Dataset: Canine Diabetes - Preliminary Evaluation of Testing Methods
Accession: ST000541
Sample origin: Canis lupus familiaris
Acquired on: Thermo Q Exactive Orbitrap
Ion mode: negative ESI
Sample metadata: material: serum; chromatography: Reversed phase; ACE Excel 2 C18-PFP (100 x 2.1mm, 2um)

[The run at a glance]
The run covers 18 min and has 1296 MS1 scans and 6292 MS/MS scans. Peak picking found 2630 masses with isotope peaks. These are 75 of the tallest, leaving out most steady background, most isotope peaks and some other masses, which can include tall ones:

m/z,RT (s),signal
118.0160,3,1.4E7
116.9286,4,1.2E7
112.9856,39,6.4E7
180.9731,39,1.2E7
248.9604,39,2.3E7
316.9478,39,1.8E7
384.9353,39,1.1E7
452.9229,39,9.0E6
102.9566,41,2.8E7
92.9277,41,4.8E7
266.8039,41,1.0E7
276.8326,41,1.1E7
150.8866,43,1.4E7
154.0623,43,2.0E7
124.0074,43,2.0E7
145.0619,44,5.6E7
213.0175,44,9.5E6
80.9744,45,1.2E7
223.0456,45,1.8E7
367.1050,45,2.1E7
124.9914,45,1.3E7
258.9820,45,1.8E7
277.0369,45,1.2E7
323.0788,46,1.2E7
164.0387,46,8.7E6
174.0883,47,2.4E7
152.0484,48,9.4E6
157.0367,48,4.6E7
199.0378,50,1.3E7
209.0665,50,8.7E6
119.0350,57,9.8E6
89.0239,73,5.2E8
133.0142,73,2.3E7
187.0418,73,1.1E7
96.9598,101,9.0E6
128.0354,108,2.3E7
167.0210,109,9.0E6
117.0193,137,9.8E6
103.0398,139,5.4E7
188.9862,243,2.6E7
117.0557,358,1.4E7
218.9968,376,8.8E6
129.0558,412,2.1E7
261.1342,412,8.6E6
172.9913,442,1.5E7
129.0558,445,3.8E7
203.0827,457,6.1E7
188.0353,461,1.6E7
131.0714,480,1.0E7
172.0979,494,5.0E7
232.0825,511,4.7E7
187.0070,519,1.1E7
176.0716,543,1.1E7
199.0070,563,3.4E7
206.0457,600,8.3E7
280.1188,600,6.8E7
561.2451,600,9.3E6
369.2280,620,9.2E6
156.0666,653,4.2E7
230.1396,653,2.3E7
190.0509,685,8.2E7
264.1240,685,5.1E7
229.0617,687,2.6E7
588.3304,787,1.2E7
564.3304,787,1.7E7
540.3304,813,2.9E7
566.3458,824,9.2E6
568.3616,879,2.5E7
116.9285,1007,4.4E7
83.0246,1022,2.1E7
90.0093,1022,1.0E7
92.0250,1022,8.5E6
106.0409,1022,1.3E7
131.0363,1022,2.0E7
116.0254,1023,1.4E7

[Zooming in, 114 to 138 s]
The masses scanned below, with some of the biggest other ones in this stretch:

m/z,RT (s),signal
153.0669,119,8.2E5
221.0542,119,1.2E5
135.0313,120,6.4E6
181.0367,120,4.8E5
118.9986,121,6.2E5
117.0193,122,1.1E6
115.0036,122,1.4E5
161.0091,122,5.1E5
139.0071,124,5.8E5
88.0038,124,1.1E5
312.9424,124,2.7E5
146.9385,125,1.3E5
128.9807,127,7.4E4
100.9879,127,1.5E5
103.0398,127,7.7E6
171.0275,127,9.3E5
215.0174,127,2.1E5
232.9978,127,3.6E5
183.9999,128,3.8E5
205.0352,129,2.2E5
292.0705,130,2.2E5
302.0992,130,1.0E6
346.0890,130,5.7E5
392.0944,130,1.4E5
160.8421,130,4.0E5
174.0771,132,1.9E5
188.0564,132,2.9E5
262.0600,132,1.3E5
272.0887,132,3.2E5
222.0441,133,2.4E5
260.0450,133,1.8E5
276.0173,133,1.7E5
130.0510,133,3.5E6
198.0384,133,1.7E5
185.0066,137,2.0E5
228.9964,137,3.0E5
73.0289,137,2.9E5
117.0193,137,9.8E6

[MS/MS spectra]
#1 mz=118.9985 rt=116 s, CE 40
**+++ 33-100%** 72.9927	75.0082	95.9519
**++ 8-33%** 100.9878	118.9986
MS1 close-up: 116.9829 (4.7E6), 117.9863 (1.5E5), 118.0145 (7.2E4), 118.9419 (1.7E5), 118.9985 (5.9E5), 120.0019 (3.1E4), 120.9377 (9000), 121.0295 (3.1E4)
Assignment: The ion is C3H3O5-.

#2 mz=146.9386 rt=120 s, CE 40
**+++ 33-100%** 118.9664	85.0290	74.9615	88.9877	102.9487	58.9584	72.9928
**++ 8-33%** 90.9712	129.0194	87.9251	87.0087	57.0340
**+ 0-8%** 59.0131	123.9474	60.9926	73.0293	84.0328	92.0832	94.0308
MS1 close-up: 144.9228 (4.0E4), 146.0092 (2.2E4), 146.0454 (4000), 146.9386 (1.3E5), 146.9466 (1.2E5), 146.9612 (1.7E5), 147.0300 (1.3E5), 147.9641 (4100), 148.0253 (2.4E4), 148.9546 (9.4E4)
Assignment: Reads as inorganic or metal-containing ion. The spectrum may be mixed.

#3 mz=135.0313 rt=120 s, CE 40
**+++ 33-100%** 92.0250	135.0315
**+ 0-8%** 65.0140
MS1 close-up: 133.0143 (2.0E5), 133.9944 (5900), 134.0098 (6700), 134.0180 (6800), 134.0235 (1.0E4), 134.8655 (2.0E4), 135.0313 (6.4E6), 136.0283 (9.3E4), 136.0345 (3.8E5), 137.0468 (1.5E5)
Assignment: The ion is C5H3N4O-. Class: Imidazopyrimidines.

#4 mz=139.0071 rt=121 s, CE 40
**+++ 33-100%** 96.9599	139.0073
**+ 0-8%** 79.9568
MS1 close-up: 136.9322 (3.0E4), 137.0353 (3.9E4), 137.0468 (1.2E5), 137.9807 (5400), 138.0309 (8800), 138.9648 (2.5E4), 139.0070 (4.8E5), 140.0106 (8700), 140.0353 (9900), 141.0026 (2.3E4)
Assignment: Mass differences fit C3H6 to 96.9599. C3H7O4S-; most likely C3H8O4S as [M-H]-. No structure assigned.
Chance of each structure for C3H8O4S [M-H]-: propan-2-yl hydrogen sulfate, CC(C)OS(=O)(=O)O 24% | propyl hydrogen sulfate, CCCOS(=O)(=O)O 21% | 2-hydroxypropane-1-sulfonic acid, CC(O)CS(=O)(=O)O 5% | not listed 50%

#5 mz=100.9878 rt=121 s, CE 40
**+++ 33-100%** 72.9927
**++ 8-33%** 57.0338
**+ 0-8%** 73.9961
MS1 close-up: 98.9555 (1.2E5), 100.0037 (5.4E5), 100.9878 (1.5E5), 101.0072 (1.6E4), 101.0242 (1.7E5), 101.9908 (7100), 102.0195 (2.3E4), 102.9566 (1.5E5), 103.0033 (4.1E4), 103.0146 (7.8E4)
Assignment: C3HO4-; most likely C3H2O4 as [M-H]-. No structure assigned.
Chance of each structure: 4-hydroxyoxetane-2,3-dione, O=C1OC(O)C1=O as [M-H]- 13% | 2,3-Dioxopropanoic acid, O=CC(=O)C(=O)O as [M-H]- 9% | 2,5,6-trioxatricyclo[2.1.1.01,4]hexan-3-ol, OC1OC23OC12O3 as [M-H]- 6% | formyl 2-oxoacetate, O=COC(=O)C=O as [M-H]- 4% | Tartronic acid, O=C(O)C(O)C(=O)O as [M-H-H2O]- 3% | not listed 65%

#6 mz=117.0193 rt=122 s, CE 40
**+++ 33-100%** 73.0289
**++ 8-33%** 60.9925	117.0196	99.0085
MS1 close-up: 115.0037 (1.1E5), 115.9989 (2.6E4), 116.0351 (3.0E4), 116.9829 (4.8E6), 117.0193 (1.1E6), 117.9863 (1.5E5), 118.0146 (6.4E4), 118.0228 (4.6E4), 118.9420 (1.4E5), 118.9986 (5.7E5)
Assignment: The ion is C4H5O4-.

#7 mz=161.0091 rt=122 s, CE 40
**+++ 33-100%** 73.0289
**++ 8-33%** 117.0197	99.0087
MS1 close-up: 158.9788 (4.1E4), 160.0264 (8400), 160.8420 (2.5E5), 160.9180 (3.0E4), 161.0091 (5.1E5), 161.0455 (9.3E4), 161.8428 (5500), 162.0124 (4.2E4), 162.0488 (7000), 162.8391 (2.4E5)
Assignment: The ion is C5H5O6-.

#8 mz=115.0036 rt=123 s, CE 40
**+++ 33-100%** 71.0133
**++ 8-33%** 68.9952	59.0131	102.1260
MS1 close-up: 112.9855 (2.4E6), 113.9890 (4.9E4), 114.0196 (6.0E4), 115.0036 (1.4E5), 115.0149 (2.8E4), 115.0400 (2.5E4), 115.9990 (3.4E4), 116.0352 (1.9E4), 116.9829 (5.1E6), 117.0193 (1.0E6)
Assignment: The ion is C4H3O4-.

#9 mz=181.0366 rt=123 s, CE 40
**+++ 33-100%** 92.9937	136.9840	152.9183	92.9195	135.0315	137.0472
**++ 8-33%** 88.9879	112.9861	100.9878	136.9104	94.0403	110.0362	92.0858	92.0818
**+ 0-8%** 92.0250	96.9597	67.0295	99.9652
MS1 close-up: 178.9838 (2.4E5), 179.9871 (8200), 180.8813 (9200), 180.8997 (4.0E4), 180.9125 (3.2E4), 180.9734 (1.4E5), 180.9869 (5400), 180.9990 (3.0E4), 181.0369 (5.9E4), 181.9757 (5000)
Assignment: Mass differences fit CO2 to 137.0472, CH2O2 to 135.0315. The ion is C6H5N4O3-. This ion alone may not settle the call. Some main peaks are unassigned, so the spectrum may be mixed. The spectrum may be mixed.

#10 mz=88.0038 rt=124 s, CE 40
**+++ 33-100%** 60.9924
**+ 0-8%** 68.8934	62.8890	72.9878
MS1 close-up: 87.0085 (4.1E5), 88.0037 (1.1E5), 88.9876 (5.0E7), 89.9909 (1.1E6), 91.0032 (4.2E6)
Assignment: Mass differences fit HCN to 60.9924. Best ion formula, uncertain: C2H2NO3-.

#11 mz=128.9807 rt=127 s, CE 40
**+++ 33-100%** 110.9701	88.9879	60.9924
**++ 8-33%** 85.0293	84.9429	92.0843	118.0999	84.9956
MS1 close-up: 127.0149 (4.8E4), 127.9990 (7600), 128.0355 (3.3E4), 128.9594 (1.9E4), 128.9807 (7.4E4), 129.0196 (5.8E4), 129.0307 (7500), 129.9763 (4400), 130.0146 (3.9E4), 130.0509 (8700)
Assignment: Mass differences fit H2O to 110.9701. The spectrum may be mixed.

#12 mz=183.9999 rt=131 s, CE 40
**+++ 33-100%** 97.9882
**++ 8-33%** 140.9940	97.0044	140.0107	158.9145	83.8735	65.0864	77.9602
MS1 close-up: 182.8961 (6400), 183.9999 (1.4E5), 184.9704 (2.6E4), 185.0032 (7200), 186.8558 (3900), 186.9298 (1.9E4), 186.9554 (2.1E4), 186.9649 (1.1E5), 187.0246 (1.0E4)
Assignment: C5H2N3O5-; most likely C5H3N3O5 as [M-H]-. No structure assigned.
Chance of each structure for C5H3N3O5 [M-H]-: O=C=NC1(O)C(=O)NC(=O)NC1=O (in silico) 7% | O=C1NC(=O)C2(N1)OC(=O)NC2=O (in silico) 3% | not listed 90%

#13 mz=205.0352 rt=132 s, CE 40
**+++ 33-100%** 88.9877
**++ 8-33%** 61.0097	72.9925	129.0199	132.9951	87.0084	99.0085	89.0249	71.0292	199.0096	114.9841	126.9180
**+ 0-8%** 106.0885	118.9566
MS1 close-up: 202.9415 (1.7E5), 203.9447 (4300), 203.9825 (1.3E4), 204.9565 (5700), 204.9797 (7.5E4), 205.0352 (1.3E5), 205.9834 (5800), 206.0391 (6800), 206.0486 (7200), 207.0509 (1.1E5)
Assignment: Mass differences fit C5H8O4 to 72.9925. Best ion formula, uncertain: C7H9O7-.

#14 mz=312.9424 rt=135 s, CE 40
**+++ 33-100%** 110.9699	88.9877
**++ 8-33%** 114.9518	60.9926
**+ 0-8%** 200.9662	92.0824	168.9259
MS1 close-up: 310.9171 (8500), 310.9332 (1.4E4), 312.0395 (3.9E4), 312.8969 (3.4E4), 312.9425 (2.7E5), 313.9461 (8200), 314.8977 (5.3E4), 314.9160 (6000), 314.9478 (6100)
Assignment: Reads as inorganic or metal-containing ion.

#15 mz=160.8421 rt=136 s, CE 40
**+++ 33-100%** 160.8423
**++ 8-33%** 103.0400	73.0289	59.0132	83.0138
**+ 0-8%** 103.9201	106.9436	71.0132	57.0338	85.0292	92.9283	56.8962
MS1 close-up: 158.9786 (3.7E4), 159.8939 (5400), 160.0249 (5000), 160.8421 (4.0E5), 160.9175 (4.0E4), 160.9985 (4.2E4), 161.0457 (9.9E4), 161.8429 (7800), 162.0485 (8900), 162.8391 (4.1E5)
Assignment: Reads as inorganic or metal-containing ion. This scan alone may not settle the call.

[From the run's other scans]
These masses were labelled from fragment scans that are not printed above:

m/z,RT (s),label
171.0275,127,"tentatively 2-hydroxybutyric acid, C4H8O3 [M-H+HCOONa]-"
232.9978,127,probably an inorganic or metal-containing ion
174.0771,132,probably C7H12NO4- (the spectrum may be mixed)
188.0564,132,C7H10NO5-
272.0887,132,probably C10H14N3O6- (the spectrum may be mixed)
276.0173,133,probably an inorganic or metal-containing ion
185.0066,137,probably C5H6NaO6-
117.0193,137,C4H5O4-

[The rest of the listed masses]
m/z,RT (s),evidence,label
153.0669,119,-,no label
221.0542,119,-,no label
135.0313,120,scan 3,C5H3N4O-
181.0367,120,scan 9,probably C6H5N4O3- (the spectrum may be mixed)
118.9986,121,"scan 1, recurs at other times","C3H3O5- (perhaps background, or a peak's tail)"
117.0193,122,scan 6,C4H5O4-
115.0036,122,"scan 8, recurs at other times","C4H3O4- (perhaps background, or a peak's tail)"
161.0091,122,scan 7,C5H5O6-
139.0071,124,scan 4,probably C3H8O4S [M-H]-
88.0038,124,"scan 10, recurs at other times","tentatively C2H2NO3- (perhaps background, or a peak's tail)"
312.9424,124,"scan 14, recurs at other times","probably an inorganic or metal-containing ion (perhaps background, or a peak's tail)"
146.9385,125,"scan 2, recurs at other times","probably an inorganic or metal-containing ion (perhaps background, or a peak's tail)"
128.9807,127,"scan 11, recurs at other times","no label (perhaps background, or a peak's tail)"
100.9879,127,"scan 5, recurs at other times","probably C3H2O4 [M-H]- (perhaps background, or a peak's tail)"
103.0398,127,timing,probably [M-H]- of the molecule that gives 171.0275 (tentatively 2-hydroxybutyric acid)
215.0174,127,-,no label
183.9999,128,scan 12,probably C5H3N3O5 [M-H]-
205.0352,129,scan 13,tentatively C7H9O7-
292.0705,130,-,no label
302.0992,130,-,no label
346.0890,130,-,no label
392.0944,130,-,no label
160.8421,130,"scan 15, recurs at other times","probably an inorganic or metal-containing ion (perhaps background, or a peak's tail)"
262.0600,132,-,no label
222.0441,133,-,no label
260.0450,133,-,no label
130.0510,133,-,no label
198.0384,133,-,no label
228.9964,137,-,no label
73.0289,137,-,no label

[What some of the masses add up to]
- At 127 s, 2 masses probably come from one molecule, tentatively 2-hydroxybutyric acid (C4H8O3): 171.0275 [M-H+HCOONa]- and 103.0398 [M-H]-.